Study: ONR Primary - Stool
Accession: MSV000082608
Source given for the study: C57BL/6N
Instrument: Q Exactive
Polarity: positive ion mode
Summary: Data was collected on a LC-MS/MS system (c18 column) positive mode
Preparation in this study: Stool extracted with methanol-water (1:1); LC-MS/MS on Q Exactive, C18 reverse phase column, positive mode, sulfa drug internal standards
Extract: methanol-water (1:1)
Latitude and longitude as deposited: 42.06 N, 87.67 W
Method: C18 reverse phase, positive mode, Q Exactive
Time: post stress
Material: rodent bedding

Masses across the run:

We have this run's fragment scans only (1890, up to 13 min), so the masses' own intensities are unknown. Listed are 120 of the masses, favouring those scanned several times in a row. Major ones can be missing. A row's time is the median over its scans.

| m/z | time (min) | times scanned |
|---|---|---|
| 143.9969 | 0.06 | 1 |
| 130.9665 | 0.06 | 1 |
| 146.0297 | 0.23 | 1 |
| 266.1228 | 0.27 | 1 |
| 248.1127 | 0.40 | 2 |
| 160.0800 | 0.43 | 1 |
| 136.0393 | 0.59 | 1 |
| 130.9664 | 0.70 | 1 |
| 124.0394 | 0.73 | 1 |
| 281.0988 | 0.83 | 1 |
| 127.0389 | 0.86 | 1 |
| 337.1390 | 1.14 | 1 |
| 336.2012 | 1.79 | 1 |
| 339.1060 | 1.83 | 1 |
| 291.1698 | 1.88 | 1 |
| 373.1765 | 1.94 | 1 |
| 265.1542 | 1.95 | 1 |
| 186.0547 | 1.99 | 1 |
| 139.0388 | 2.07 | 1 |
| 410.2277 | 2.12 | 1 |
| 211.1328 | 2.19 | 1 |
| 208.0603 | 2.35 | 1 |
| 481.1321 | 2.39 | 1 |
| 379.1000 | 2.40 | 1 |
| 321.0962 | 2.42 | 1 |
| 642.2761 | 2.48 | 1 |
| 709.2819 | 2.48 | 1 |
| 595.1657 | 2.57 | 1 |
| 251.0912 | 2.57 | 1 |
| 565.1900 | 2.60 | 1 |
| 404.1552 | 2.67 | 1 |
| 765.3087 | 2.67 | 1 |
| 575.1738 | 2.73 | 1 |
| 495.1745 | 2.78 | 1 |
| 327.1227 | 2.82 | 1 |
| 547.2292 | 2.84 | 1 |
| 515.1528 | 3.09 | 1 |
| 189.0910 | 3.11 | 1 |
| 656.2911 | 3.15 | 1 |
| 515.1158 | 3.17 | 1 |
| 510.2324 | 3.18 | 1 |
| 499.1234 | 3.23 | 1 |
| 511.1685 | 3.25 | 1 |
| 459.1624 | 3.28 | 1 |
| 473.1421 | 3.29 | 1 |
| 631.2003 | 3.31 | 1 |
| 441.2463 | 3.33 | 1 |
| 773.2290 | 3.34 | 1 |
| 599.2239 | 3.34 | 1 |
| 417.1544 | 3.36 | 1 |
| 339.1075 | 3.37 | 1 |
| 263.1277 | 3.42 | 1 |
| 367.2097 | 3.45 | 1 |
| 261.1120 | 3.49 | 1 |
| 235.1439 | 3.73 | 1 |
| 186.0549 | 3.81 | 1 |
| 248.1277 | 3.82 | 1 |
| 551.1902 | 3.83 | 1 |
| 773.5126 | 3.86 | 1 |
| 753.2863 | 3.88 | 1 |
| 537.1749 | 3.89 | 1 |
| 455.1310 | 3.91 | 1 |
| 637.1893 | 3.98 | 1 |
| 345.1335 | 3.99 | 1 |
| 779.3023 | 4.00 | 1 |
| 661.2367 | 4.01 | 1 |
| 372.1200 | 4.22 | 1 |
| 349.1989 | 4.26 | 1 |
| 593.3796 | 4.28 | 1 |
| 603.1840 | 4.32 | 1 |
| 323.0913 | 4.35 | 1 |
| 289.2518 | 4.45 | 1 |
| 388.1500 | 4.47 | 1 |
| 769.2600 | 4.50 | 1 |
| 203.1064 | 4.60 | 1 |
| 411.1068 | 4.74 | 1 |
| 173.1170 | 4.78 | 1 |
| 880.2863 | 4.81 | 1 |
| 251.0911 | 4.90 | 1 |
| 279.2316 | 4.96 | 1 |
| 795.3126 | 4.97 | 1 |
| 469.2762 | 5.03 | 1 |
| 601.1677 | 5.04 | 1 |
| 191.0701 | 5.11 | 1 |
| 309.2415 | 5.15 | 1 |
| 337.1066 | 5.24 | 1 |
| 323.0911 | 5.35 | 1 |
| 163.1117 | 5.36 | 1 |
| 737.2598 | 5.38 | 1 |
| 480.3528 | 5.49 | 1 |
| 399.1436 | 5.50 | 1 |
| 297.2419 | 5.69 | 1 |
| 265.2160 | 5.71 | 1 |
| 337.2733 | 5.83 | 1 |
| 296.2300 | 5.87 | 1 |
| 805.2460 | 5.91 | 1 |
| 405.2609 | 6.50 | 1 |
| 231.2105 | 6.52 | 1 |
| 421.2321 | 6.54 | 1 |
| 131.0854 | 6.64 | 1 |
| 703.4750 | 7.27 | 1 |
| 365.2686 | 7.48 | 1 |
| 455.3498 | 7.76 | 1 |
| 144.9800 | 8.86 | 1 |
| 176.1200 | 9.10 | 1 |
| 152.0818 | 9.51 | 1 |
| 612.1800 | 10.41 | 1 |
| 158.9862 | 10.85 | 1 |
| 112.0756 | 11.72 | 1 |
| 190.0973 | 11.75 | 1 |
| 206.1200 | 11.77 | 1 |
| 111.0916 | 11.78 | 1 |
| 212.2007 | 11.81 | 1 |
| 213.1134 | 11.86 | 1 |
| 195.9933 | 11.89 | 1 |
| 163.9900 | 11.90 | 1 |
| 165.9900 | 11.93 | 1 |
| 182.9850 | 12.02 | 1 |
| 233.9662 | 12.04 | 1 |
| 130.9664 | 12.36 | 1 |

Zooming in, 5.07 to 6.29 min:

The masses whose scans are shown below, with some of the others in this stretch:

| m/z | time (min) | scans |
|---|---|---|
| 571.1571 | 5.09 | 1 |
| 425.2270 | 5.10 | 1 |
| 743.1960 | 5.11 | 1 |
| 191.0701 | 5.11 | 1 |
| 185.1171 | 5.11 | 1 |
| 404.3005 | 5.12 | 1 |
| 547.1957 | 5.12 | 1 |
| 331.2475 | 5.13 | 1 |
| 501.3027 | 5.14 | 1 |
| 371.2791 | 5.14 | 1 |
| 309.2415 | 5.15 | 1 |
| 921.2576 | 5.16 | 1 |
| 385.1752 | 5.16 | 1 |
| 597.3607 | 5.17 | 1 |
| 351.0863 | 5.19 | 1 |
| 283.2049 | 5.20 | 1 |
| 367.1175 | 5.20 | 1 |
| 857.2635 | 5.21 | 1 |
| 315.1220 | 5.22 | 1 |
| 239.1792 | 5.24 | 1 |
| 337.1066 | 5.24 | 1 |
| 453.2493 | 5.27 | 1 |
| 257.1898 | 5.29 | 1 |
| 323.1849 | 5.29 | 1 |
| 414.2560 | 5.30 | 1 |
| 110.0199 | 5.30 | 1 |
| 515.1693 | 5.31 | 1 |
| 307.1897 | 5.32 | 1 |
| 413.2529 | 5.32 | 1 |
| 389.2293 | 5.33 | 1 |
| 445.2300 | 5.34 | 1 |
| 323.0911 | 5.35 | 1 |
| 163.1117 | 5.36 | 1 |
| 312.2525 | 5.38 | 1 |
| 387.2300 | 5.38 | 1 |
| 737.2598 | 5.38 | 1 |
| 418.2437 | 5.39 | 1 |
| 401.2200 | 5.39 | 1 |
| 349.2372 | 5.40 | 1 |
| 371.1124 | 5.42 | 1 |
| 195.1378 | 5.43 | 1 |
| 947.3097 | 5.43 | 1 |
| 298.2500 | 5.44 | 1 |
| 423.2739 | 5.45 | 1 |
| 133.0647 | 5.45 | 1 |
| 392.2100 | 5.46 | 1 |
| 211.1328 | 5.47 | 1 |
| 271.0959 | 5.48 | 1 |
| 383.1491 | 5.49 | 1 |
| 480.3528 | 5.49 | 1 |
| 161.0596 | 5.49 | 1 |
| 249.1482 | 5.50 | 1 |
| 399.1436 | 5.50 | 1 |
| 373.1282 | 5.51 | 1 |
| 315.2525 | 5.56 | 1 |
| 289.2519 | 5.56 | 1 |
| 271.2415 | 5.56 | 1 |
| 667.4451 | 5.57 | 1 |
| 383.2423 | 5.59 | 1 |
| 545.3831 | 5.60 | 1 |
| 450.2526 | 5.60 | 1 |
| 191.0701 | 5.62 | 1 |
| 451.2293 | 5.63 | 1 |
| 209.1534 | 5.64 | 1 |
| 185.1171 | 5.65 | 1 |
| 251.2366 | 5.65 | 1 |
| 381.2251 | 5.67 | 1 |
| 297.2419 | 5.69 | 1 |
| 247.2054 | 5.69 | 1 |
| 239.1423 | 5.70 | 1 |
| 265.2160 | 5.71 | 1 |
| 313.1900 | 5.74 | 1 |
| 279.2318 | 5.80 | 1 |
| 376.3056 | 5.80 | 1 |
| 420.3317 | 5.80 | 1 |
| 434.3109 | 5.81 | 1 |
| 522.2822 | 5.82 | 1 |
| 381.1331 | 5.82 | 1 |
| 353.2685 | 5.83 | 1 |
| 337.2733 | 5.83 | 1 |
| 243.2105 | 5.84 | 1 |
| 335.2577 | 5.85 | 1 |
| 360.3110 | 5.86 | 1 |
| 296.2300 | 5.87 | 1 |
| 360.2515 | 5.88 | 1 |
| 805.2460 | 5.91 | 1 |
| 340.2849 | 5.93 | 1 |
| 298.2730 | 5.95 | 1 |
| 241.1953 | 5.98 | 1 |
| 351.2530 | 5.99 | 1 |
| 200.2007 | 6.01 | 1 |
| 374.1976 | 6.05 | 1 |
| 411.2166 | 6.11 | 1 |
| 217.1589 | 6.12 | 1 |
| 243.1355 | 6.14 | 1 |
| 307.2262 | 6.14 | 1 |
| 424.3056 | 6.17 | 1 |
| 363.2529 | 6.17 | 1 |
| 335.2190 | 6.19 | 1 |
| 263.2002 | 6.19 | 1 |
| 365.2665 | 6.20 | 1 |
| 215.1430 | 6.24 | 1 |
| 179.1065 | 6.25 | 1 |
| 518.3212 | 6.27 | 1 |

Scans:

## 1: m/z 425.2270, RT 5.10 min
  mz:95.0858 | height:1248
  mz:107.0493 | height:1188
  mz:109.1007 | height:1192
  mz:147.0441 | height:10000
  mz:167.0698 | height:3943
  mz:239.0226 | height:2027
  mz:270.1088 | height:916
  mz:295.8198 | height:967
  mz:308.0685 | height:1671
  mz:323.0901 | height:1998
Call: Low-mass fragments fit 109.1007 C8H13+, 107.0493 C7H7O+, 95.0858 C7H11+.

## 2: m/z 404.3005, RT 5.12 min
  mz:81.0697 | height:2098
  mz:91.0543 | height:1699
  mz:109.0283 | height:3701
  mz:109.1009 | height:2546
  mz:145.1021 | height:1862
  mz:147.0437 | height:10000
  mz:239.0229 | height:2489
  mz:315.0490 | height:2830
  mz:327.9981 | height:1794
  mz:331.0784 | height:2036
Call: Ion formula probably C21H42NO6+. This ion alone may not settle the call. Estimated probability 0.76.
Annotated peaks:
- m/z 147.0437 C9H7O2+
- m/z 145.1021 C11H13+
- m/z 109.1009 C8H13+
- m/z 109.0283 C6H5O2+
- m/z 91.0543 C7H7+
- m/z 81.0697 C6H9+

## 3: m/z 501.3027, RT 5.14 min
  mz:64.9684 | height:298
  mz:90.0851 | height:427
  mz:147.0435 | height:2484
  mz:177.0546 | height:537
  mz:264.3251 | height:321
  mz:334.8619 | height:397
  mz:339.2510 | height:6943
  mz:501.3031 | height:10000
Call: Formula candidates: C24H46NaO9+ 0.30. Neutral losses: C6H10O5 to 339.2510.

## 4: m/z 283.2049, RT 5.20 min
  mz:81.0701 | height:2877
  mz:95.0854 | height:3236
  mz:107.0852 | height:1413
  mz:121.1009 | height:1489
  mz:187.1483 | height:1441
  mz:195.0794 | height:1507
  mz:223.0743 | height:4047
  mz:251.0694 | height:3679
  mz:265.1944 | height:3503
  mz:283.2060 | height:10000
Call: Ion formula probably C20H27O+. Estimated probability 0.55.
Annotated peaks:
- m/z 283.2060 precursor
- m/z 265.1944 C20H25+ loss of H2O
- m/z 187.1483 C14H19+ loss of C6H8O
- m/z 121.1009 C9H13+
- m/z 107.0852 C8H11+
- m/z 95.0854 C7H11+
- m/z 81.0701 C6H9+

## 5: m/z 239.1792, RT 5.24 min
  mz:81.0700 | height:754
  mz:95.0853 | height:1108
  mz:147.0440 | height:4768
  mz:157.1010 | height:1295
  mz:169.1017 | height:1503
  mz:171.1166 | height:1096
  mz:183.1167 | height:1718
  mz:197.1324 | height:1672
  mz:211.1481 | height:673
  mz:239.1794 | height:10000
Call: Ion formula probably C18H23+. Estimated probability 0.55.
Annotated peaks:
- m/z 239.1794 precursor
- m/z 211.1481 C16H19+ loss of C2H4
- m/z 197.1324 C15H17+ loss of C3H6
- m/z 183.1167 C14H15+ loss of C4H8
- m/z 171.1166 C13H15+ loss of C5H8
- m/z 169.1017 C13H13+ loss of C5H10
- m/z 157.1010 C12H13+ loss of C6H10
- m/z 95.0853 C7H11+
- m/z 81.0700 C6H9+

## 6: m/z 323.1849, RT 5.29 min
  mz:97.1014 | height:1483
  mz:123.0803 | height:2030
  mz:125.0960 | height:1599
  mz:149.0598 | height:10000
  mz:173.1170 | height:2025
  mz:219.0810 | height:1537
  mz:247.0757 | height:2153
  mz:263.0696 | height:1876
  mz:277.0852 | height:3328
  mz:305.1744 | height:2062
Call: Ion formula probably C18H27O5+. Estimated probability 0.69.
Annotated peaks:
- m/z 305.1744 C18H25O4+ loss of H2O
- m/z 173.1170 C9H17O3+
- m/z 149.0598 C9H9O2+
- m/z 125.0960 C8H13O+
- m/z 123.0803 C8H11O+
- m/z 97.1014 C7H13+

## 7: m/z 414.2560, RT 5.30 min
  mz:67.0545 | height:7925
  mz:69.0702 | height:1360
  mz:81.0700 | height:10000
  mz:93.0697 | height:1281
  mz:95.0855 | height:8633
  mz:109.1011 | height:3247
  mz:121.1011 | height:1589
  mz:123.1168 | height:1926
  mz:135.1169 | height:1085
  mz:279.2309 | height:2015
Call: C22H37O7+; most likely C22H36O7 as [M+H]+. No structure assigned. What was isolated is the M+1 isotope of that ion. Estimated probability 0.82.

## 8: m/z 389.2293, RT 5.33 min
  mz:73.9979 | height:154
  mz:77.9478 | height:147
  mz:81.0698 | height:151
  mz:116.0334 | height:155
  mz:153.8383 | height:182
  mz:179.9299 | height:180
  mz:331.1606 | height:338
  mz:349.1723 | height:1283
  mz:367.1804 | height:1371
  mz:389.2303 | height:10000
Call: Ion formula C21H34NaO5+; adduct and structure open. This ion alone may not settle the call.

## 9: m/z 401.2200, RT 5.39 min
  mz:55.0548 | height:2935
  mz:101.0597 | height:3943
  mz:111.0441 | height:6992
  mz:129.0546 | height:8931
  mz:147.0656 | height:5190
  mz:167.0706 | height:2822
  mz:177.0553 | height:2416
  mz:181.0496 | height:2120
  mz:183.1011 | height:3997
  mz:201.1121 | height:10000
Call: The ion at 201.1121 would be the monomer if this is a proton-bound dimer. Low-mass fragments fit 167.0706 C9H11O3+, 147.0656 C6H11O4+, 129.0546 C6H9O3+, 111.0441 C6H7O2+, 101.0597 C5H9O2+.

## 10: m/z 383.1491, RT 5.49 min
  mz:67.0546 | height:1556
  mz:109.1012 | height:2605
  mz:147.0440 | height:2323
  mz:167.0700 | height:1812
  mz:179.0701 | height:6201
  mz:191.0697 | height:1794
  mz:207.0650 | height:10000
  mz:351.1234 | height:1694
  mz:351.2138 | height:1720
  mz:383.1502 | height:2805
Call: Ion formula probably C22H23O6+. Estimated probability 0.62.
Annotated peaks:
- m/z 383.1502 precursor
- m/z 351.1234 C21H19O5+ loss of CH4O
- m/z 207.0650 C11H11O4+
- m/z 191.0697 C11H11O3+
- m/z 179.0701 C10H11O3+
- m/z 167.0700 C9H11O3+
- m/z 147.0440 C9H7O2+
- m/z 109.1012 C8H13+
- m/z 67.0546 C5H7+

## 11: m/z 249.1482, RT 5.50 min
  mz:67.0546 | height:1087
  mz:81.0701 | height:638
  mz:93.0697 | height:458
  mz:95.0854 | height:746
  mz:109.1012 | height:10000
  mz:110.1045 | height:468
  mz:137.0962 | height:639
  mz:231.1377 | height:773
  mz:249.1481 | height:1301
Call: Ion formula C15H21O3+; adduct and structure open. Estimated probability 1.00.
Annotated peaks:
- m/z 249.1481 precursor
- m/z 231.1377 C15H19O2+ loss of H2O
- m/z 137.0962 C9H13O+
- m/z 109.1012 C8H13+
- m/z 95.0854 C7H11+
- m/z 93.0697 C7H9+
- m/z 81.0701 C6H9+
- m/z 67.0546 C5H7+

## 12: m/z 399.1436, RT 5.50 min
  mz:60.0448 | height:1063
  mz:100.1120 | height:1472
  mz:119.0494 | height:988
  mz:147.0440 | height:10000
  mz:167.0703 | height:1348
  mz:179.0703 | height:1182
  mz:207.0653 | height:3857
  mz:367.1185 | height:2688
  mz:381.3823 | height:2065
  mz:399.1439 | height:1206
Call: Ion formula probably C22H23O7+. Estimated probability 0.82.
Annotated peaks:
- m/z 399.1439 precursor
- m/z 367.1185 C21H19O6+ loss of CH4O
- m/z 207.0653 C11H11O4+
- m/z 179.0703 C10H11O3+
- m/z 167.0703 C9H11O3+
- m/z 147.0440 C9H7O2+
- m/z 119.0494 C8H7O+

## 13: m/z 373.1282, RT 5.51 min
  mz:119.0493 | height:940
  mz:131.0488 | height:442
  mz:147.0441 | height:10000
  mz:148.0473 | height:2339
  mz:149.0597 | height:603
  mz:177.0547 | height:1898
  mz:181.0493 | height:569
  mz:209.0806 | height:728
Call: C20H21O7+; most likely C20H20O7 as [M+H]+. No structure assigned. Estimated probability 0.89.
Annotated peaks:
- m/z 209.0806 C11H13O4+
- m/z 181.0493 C9H9O4+
- m/z 177.0547 C10H9O3+
- m/z 149.0597 C9H9O2+
- m/z 147.0441 C9H7O2+
- m/z 131.0488 C9H7O+
- m/z 119.0493 C8H7O+

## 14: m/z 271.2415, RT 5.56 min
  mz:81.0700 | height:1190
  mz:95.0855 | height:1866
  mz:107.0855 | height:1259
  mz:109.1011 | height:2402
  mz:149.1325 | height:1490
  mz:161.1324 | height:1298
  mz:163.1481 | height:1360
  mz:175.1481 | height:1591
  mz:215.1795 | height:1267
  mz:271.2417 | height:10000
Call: Ion formula C20H31+; adduct and structure open. Estimated probability 1.00.
Annotated peaks:
- m/z 271.2417 precursor
- m/z 215.1795 C16H23+ loss of C4H8
- m/z 175.1481 C13H19+ loss of C7H12
- m/z 163.1481 C12H19+
- m/z 161.1324 C12H17+
- m/z 149.1325 C11H17+
- m/z 109.1011 C8H13+
- m/z 107.0855 C8H11+
- m/z 95.0855 C7H11+
- m/z 81.0700 C6H9+

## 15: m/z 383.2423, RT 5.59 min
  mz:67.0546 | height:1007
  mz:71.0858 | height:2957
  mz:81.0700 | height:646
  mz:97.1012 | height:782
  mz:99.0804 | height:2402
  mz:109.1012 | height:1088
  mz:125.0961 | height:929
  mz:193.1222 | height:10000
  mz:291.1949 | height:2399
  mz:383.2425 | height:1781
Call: Ion formula probably C21H35O6+. Estimated probability 0.78.
Annotated peaks:
- m/z 383.2425 precursor
- m/z 291.1949 C18H27O3+ loss of C3H8O3
- m/z 193.1222 C12H17O2+
- m/z 125.0961 C8H13O+
- m/z 109.1012 C8H13+
- m/z 99.0804 C6H11O+
- m/z 97.1012 C7H13+
- m/z 81.0700 C6H9+
- m/z 71.0858 C5H11+
- m/z 67.0546 C5H7+

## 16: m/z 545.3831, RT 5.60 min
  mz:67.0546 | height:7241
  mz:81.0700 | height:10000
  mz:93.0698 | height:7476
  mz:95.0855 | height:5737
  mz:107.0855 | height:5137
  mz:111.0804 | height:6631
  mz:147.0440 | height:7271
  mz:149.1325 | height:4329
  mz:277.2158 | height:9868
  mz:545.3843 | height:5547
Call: Ion formula C33H53O6+; adduct and structure open. Estimated probability 0.91.
Annotated peaks:
- m/z 545.3843 precursor
- m/z 277.2158 C18H29O2+
- m/z 149.1325 C11H17+
- m/z 147.0440 C9H7O2+
- m/z 111.0804 C7H11O+
- m/z 107.0855 C8H11+
- m/z 95.0855 C7H11+
- m/z 93.0698 C7H9+
- m/z 81.0700 C6H9+
- m/z 67.0546 C5H7+

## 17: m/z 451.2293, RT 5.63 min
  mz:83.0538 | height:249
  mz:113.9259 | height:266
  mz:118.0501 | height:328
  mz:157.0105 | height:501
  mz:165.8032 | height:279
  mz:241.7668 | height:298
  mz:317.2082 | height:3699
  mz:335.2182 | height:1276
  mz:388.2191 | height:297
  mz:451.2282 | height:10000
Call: Ion formula probably C22H36NaO8+. This ion alone may not settle the call. Estimated probability 0.60.
Annotated peaks:
- m/z 451.2282 precursor
- m/z 335.2182 C18H32NaO4+
- m/z 317.2082 C18H30NaO3+
- m/z 157.0105 C4H6NaO5+

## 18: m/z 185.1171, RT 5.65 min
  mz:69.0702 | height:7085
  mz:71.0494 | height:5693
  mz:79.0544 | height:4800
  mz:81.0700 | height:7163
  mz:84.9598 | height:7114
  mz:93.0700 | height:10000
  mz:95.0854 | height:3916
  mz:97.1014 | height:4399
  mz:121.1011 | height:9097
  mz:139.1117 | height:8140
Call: C10H17O3+; most likely C10H16O3 as [M+H]+. No structure assigned. Estimated probability 0.74.
Annotated peaks:
- m/z 139.1117 C9H15O+ loss of CH2O2
- m/z 121.1011 C9H13+ loss of CH2O2 + H2O
- m/z 97.1014 C7H13+ loss of C3H4O3
- m/z 95.0854 C7H11+ loss of C3H6O3
- m/z 93.0700 C7H9+ loss of C3H8O3
- m/z 81.0700 C6H9+
- m/z 79.0544 C6H7+
- m/z 71.0494 C4H7O+
- m/z 69.0702 C5H9+
Ranked candidates:
- Sebacic acid, O=C(O)CCCCCCCCC(=O)O as [M+H-H2O]+: 0.07
- oxacycloundecane-2,3-dione, O=C1CCCCCCCCOC1=O as [M+H]+: 0.07
- 9-methyloxecane-2,8-dione, CC1COC(=O)CCCCCC1=O as [M+H]+: 0.05
- oxacycloundecane-2,11-dione, O=C1CCCCCCCCC(=O)O1 as [M+H]+: 0.04
- 3-pentyloxane-2,6-dione, CCCCCC1CCC(=O)OC1=O as [M+H]+: 0.03
- not listed: 0.74

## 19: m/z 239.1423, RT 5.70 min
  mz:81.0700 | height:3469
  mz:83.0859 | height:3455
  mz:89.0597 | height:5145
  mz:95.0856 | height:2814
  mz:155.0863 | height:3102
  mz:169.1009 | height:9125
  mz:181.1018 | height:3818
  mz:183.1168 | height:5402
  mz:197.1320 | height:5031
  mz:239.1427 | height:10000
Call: Ion formula C17H19O+; adduct and structure open. A better scan would help confirm this. Estimated probability 0.94.
Annotated peaks:
- m/z 239.1427 precursor
- m/z 197.1320 C15H17+ loss of C2H2O
- m/z 183.1168 C14H15+ loss of C3H4O
- m/z 181.1018 C14H13+ loss of C3H6O
- m/z 169.1009 C13H13+ loss of C4H6O
- m/z 155.0863 C12H11+ loss of C5H8O
- m/z 95.0856 C7H11+
- m/z 83.0859 C6H11+
- m/z 81.0700 C6H9+

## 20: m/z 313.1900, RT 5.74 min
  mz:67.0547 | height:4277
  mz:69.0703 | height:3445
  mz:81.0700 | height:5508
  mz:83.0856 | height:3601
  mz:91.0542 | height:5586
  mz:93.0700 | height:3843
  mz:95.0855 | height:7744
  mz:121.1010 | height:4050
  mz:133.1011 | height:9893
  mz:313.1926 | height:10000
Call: Formula candidates: C19H25N2O2+ 0.77. If right, neutral C19H24N2O2, [M+H]+. If C19H25N2O2+: assigned product ions: 133.1011 C10H13+, 121.1010 C9H13+, 95.0855 C7H11+, 93.0700 C7H9+, 91.0542 C7H7+, 83.0856 C6H11+, 81.0700 C6H9+, 69.0703 C5H9+, 67.0547 C5H7+.

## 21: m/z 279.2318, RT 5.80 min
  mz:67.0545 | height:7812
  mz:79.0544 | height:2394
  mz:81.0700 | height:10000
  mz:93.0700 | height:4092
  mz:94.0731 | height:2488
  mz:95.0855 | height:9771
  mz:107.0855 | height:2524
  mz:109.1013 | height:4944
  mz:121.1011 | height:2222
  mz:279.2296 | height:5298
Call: [M+H-H2O]+ of FA 18:2;O, C18H32O3; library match, given at the level the spectrum supports. The places of the oxygens and of any double bond are not determined. Belongs to fatty acid.
Annotated peaks:
- m/z 279.2296 precursor
- m/z 121.1011 C9H13+
- m/z 109.1013 C8H13+
- m/z 107.0855 C8H11+
- m/z 95.0855 C7H11+
- m/z 93.0700 C7H9+
- m/z 81.0700 C6H9+
- m/z 79.0544 C6H7+
- m/z 67.0545 C5H7+

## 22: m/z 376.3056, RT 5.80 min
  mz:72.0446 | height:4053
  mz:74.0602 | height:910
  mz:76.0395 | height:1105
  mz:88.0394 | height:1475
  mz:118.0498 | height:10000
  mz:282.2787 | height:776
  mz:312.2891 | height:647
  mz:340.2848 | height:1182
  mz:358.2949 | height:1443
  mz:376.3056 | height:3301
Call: Ion formula C20H42NO5+; adduct and structure open. Estimated probability 1.00. Likely class: Carboxylic acids and derivatives.
Annotated peaks:
- m/z 376.3056 precursor
- m/z 358.2949 C20H40NO4+ loss of H2O
- m/z 340.2848 C20H38NO3+ loss of 2 H2O
- m/z 312.2891 C19H38NO2+ loss of CH2O2 + H2O
- m/z 282.2787 C18H36NO+ loss of C2H6O4
- m/z 118.0498 C4H8NO3+
- m/z 88.0394 C3H6NO2+
- m/z 76.0395 C2H6NO2+
- m/z 74.0602 C3H8NO+
- m/z 72.0446 C3H6NO+

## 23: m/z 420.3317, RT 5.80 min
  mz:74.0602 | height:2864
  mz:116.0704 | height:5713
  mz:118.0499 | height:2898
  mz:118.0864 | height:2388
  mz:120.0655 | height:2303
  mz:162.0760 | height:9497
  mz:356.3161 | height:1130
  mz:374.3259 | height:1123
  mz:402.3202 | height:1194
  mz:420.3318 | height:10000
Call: C22H46NO6+; most likely C22H45NO6 as [M+H]+. No structure assigned. Estimated probability 0.96.
Annotated peaks:
- m/z 420.3318 precursor
- m/z 402.3202 C22H44NO5+ loss of H2O
- m/z 374.3259 C21H44NO4+ loss of CH2O2
- m/z 356.3161 C21H42NO3+ loss of CH2O2 + H2O
- m/z 162.0760 C6H12NO4+
- m/z 120.0655 C4H10NO3+
- m/z 118.0864 C5H12NO2+
- m/z 118.0499 C4H8NO3+
- m/z 116.0704 C5H10NO2+
- m/z 74.0602 C3H8NO+
Ranked candidates for C22H45NO6 [M+H]+:
- CCCCCCCCCCCCCCC(O)C(O)C(CO)NC(C(=O)O)C(C)O (in silico): 0.18
- not listed: 0.82

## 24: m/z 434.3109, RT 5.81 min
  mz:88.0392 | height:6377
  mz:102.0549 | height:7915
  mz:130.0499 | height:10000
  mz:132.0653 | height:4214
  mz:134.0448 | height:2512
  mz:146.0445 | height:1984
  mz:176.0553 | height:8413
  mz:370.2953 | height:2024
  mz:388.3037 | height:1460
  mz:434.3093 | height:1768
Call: C22H44NO7+; most likely C22H43NO7 as [M+H]+. No structure assigned. Estimated probability 0.99. Likely class: Carboxylic acids and derivatives.
Annotated peaks:
- m/z 434.3093 precursor
- m/z 370.2953 C21H40NO4+ loss of CH2O2 + H2O
- m/z 176.0553 C6H10NO5+
- m/z 146.0445 C5H8NO4+
- m/z 134.0448 C4H8NO4+
- m/z 132.0653 C5H10NO3+
- m/z 130.0499 C5H8NO3+
- m/z 102.0549 C4H8NO2+
- m/z 88.0392 C3H6NO2+
Ranked candidates for C22H43NO7 [M+H]+:
- CCCCCCCCCCCCCCC(O)C(O)C(CO)N(CC(=O)O)CC(=O)O (in silico): 0.07
- CCCCCCCCCCCCCCC(O)C(O)C(CO)NC(CC(=O)O)C(=O)O (in silico): 0.05
- not listed: 0.88

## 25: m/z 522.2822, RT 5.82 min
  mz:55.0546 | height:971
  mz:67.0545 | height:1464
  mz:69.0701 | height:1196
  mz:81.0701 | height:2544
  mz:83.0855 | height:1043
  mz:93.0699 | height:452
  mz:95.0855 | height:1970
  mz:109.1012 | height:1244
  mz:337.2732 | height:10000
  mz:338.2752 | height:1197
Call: Ion formula C24H45NO9P+; adduct and structure open. Estimated probability 0.99. Likely class: Glycerophospholipids.
Annotated peaks:
- m/z 337.2732 C21H37O3+
- m/z 109.1012 C8H13+
- m/z 95.0855 C7H11+
- m/z 93.0699 C7H9+
- m/z 83.0855 C6H11+
- m/z 81.0701 C6H9+
- m/z 69.0701 C5H9+
- m/z 67.0545 C5H7+
- m/z 55.0546 C4H7+

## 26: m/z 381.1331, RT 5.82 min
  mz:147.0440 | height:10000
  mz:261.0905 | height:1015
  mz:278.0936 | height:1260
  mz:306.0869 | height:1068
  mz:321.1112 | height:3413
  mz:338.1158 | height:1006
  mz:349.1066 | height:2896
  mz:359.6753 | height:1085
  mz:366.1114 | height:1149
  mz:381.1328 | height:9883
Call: Ion formula probably C22H21O6+. Estimated probability 0.74.
Annotated peaks:
- m/z 381.1328 precursor
- m/z 349.1066 C21H17O5+ loss of CH4O
- m/z 338.1158 C20H18O5+•
- m/z 321.1112 C20H17O4+ loss of C2H4O2
- m/z 278.0936 C18H14O3+•
- m/z 261.0905 C18H13O2+
- m/z 147.0440 C9H7O2+

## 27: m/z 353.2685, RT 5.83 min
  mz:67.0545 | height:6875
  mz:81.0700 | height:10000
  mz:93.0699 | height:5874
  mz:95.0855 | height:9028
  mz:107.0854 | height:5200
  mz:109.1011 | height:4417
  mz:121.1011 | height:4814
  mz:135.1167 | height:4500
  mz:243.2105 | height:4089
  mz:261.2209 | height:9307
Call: Lipid MG 18:3 (C21H36O4, [M+H]+); chains and positions are not fixed. Estimated probability 0.93.
Annotated peaks:
- m/z 261.2209 C18H29O+ loss of C3H8O3
- m/z 243.2105 C18H27+
- m/z 135.1167 C10H15+
- m/z 121.1011 C9H13+
- m/z 109.1011 C8H13+
- m/z 107.0854 C8H11+
- m/z 95.0855 C7H11+
- m/z 93.0699 C7H9+
- m/z 81.0700 C6H9+
- m/z 67.0545 C5H7+

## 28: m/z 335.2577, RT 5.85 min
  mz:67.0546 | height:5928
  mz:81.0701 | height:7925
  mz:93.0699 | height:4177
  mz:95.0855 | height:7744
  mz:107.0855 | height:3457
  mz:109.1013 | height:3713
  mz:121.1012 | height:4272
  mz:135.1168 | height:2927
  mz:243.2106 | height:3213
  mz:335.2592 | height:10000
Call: Elutes with scan 27, and together they fit one molecule, C21H36O4, as [M+H]+ there and [M+H-H2O]+ here. The ion is then C21H35O3+.
Annotated peaks:
- m/z 335.2592 precursor
- m/z 243.2106 C18H27+ loss of C3H8O3
- m/z 135.1168 C10H15+
- m/z 121.1012 C9H13+
- m/z 109.1013 C8H13+
- m/z 107.0855 C8H11+
- m/z 95.0855 C7H11+
- m/z 93.0699 C7H9+
- m/z 81.0701 C6H9+
- m/z 67.0546 C5H7+

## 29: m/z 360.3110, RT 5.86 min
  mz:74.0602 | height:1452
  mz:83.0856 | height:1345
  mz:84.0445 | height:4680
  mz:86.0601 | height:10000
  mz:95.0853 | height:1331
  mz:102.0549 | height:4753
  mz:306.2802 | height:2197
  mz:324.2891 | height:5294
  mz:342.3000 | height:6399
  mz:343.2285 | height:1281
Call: C20H42NO4+; most likely C20H41NO4 as [M+H]+. No structure assigned. Estimated probability 0.95.
Annotated peaks:
- m/z 342.3000 C20H40NO3+ loss of H2O
- m/z 324.2891 C20H38NO2+ loss of 2 H2O
- m/z 306.2802 C20H36NO+ loss of 3 H2O
- m/z 102.0549 C4H8NO2+
- m/z 95.0853 C7H11+
- m/z 86.0601 C4H8NO+
- m/z 84.0445 C4H6NO+
- m/z 83.0856 C6H11+
- m/z 74.0602 C3H8NO+

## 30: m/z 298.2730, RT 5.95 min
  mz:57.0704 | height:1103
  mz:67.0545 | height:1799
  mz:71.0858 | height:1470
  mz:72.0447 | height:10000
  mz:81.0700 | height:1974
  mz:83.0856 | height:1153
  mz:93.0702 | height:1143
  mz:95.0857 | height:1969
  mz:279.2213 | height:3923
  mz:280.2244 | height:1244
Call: Ion formula C18H36NO2+; adduct and structure open. Estimated probability 1.00.
Annotated peaks:
- m/z 95.0857 C7H11+
- m/z 93.0702 C7H9+
- m/z 83.0856 C6H11+
- m/z 81.0700 C6H9+
- m/z 72.0447 C3H6NO+
- m/z 71.0858 C5H11+
- m/z 67.0545 C5H7+
- m/z 57.0704 C4H9+

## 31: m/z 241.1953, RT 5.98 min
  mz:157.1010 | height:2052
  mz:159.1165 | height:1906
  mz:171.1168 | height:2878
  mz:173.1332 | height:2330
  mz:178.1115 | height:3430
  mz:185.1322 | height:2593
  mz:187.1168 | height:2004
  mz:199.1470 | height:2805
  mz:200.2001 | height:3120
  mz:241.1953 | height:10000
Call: Ion formula probably C18H25+. Estimated probability 0.76.
Annotated peaks:
- m/z 241.1953 precursor
- m/z 185.1322 C14H17+ loss of C4H8
- m/z 173.1332 C13H17+ loss of C5H8
- m/z 171.1168 C13H15+ loss of C5H10
- m/z 159.1165 C12H15+ loss of C6H10
- m/z 157.1010 C12H13+ loss of C6H12

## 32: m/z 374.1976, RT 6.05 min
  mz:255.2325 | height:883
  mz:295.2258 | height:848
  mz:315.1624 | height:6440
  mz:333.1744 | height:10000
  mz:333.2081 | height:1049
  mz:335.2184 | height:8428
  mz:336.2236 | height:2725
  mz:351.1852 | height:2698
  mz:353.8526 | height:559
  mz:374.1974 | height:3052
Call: No confident match or formula.

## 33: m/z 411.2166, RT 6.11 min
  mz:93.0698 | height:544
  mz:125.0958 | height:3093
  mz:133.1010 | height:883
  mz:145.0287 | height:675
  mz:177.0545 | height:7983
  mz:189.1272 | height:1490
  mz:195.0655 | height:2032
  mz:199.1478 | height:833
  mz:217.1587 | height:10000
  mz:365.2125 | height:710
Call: Ion formula C25H31O5+; adduct and structure open. Estimated probability 0.99.
Annotated peaks:
- m/z 217.1587 C15H21O+
- m/z 199.1478 C15H19+
- m/z 195.0655 C10H11O4+
- m/z 189.1272 C13H17O+
- m/z 177.0545 C10H9O3+
- m/z 145.0287 C9H5O2+
- m/z 133.1010 C10H13+
- m/z 125.0958 C8H13O+
- m/z 93.0698 C7H9+

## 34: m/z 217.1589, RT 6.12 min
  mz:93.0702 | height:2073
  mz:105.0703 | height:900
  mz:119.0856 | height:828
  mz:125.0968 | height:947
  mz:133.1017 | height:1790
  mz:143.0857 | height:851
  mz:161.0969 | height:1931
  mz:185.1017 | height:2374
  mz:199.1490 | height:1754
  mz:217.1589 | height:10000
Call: Ion formula C15H21O+; adduct and structure open. Estimated probability 1.00.
Annotated peaks:
- m/z 217.1589 precursor
- m/z 199.1490 C15H19+ loss of H2O
- m/z 161.0969 C11H13O+ loss of C4H8
- m/z 143.0857 C11H11+ loss of C4H10O
- m/z 133.1017 C10H13+ loss of C5H8O
- m/z 125.0968 C8H13O+ loss of C7H8
- m/z 119.0856 C9H11+ loss of C6H10O
- m/z 105.0703 C8H9+
- m/z 93.0702 C7H9+

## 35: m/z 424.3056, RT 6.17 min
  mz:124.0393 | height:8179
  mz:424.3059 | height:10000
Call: Ion formula C24H42NO5+; adduct and structure open. Estimated probability 0.91.
Annotated peaks:
- m/z 424.3059 precursor
- m/z 124.0393 C6H6NO2+

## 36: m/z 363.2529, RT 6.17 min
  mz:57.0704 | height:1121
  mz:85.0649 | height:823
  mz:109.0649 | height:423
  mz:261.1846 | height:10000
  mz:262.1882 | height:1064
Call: Ion formula C22H35O4+; adduct and structure open. Estimated probability 1.00.
Annotated peaks:
- m/z 261.1846 C17H25O2+
- m/z 109.0649 C7H9O+
- m/z 85.0649 C5H9O+
- m/z 57.0704 C4H9+

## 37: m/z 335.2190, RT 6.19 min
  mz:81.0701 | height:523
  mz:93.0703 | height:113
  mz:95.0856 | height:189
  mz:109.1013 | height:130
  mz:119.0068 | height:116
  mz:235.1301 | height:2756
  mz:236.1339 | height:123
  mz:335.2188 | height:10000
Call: C18H32NaO4+; most likely C18H32O4 as [M+Na]+. No structure assigned. Estimated probability 0.96.
Annotated peaks:
- m/z 335.2188 precursor
- m/z 235.1301 C12H20NaO3+
- m/z 109.1013 C8H13+
- m/z 95.0856 C7H11+
- m/z 93.0703 C7H9+
- m/z 81.0701 C6H9+

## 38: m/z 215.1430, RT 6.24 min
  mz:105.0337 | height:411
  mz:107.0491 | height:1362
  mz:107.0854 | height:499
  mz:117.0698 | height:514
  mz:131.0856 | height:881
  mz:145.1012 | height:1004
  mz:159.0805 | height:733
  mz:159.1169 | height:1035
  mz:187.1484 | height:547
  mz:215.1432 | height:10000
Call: Ion formula C15H19O+; adduct and structure open. Estimated probability 1.00.
Annotated peaks:
- m/z 215.1432 precursor
- m/z 187.1484 C14H19+ loss of CO
- m/z 159.1169 C12H15+ loss of C3H4O
- m/z 159.0805 C11H11O+ loss of C4H8
- m/z 145.1012 C11H13+ loss of C4H6O
- m/z 131.0856 C10H11+ loss of C5H8O
- m/z 117.0698 C9H9+ loss of C6H10O
- m/z 107.0854 C8H11+
- m/z 107.0491 C7H7O+
- m/z 105.0337 C7H5O+

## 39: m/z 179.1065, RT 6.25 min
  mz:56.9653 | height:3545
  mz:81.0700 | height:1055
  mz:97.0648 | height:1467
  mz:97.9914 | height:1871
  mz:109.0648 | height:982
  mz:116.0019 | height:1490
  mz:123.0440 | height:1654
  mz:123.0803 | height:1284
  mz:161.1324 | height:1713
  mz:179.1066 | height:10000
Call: Ion formula C11H15O2+; adduct and structure open. Estimated probability 0.99.
Annotated peaks:
- m/z 179.1066 precursor
- m/z 123.0803 C8H11O+ loss of C3H4O
- m/z 123.0440 C7H7O2+ loss of C4H8
- m/z 109.0648 C7H9O+ loss of C4H6O
- m/z 97.0648 C6H9O+ loss of C5H6O
- m/z 81.0700 C6H9+ loss of C5H6O2

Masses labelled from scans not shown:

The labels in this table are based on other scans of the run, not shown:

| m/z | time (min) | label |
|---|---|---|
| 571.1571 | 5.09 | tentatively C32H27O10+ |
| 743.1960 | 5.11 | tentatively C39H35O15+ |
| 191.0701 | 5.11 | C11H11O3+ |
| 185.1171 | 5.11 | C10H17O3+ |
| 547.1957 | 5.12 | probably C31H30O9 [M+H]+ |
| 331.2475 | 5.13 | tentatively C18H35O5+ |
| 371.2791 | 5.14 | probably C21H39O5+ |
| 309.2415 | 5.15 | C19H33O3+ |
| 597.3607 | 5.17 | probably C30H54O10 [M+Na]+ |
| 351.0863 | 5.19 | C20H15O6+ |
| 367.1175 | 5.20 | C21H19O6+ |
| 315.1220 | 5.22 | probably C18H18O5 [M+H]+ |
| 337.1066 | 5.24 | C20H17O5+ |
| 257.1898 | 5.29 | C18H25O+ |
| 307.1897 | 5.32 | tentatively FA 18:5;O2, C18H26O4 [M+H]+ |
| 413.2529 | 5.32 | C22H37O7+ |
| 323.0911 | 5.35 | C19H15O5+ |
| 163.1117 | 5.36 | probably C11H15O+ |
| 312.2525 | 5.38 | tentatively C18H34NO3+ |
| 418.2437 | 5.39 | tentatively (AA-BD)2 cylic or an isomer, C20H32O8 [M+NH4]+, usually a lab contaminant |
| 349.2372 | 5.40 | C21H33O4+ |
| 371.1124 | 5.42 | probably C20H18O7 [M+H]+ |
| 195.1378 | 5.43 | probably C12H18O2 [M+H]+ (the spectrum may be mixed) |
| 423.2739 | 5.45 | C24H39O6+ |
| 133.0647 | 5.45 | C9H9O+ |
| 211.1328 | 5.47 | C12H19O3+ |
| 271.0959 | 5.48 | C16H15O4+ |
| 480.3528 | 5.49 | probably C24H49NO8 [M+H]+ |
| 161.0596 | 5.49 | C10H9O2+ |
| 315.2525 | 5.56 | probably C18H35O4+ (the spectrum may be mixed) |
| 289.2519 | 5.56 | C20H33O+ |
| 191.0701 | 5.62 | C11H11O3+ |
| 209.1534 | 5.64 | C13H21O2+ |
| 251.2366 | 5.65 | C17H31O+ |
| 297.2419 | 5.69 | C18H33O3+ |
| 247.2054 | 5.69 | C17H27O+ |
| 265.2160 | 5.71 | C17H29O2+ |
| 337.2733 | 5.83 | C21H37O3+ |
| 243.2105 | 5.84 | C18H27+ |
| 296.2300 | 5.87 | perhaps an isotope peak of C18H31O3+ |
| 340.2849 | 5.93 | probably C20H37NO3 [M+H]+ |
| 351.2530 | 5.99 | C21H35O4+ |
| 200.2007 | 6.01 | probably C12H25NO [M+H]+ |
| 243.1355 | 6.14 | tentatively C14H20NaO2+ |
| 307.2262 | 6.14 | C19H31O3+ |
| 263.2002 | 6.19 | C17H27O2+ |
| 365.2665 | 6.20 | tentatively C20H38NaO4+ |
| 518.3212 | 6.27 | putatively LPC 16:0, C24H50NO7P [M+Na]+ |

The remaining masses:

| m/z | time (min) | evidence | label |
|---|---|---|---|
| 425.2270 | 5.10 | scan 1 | unassigned |
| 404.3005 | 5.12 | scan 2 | tentatively C21H42NO6+ |
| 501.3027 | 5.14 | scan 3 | unassigned |
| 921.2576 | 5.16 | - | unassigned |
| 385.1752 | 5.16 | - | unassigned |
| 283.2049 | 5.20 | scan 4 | tentatively C20H27O+ |
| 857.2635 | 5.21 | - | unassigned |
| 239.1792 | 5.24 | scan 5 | tentatively C18H23+ |
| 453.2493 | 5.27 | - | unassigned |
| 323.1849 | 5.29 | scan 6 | tentatively C18H27O5+ |
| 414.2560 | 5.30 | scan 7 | perhaps an isotope peak of C22H37O7+ |
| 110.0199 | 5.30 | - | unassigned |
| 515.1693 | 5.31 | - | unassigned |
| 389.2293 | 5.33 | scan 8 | probably C21H34NaO5+ |
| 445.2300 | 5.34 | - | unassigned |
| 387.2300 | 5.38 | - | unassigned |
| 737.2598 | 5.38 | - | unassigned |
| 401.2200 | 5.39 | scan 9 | unassigned |
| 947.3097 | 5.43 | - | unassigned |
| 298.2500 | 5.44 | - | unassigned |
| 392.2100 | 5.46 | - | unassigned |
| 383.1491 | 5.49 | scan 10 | tentatively C22H23O6+ |
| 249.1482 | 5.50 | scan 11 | C15H21O3+ |
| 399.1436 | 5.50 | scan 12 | tentatively C22H23O7+ |
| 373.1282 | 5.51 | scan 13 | probably C20H20O7 [M+H]+ |
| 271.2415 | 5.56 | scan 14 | C20H31+ |
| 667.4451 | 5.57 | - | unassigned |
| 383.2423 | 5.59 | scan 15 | tentatively C21H35O6+ |
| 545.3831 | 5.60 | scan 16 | C33H53O6+ |
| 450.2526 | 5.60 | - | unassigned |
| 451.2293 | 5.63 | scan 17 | tentatively C22H36NaO8+ |
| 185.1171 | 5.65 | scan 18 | probably C10H16O3 [M+H]+ |
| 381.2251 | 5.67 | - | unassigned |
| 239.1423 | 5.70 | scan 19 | probably C17H19O+ |
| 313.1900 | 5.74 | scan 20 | unassigned |
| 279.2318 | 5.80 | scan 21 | putatively FA 18:2;O, C18H32O3 [M+H-H2O]+ |
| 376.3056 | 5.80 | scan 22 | C20H42NO5+ |
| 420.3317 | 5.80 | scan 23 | probably C22H45NO6 [M+H]+ |
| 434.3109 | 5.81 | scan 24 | probably C22H43NO7 [M+H]+ |
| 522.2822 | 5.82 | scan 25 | C24H45NO9P+ |
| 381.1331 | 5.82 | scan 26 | tentatively C22H21O6+ |
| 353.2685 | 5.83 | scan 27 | MG 18:3, C21H36O4 [M+H]+ |
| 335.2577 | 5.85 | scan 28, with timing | probably [M+H-H2O]+ of the molecule that gives 353.2685 (MG 18:3) |
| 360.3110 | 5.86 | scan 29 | probably C20H41NO4 [M+H]+ |
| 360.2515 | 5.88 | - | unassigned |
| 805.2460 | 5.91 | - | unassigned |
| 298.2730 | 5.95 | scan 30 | C18H36NO2+ |
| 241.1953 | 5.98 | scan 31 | tentatively C18H25+ |
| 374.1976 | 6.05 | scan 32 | unassigned |
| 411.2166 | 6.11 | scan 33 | C25H31O5+ |
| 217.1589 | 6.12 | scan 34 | C15H21O+ |
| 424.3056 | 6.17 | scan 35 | C24H42NO5+ |
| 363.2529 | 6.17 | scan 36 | C22H35O4+ |
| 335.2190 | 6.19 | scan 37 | probably C18H32O4 [M+Na]+ |
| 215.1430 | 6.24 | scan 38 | C15H19O+ |
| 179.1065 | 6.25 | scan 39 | C11H15O2+ |

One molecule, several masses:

- At 5.83 min, 2 masses probably come from one molecule, MG 18:3 (C21H36O4): 353.2685 [M+H]+ and 335.2577 [M+H-H2O]+.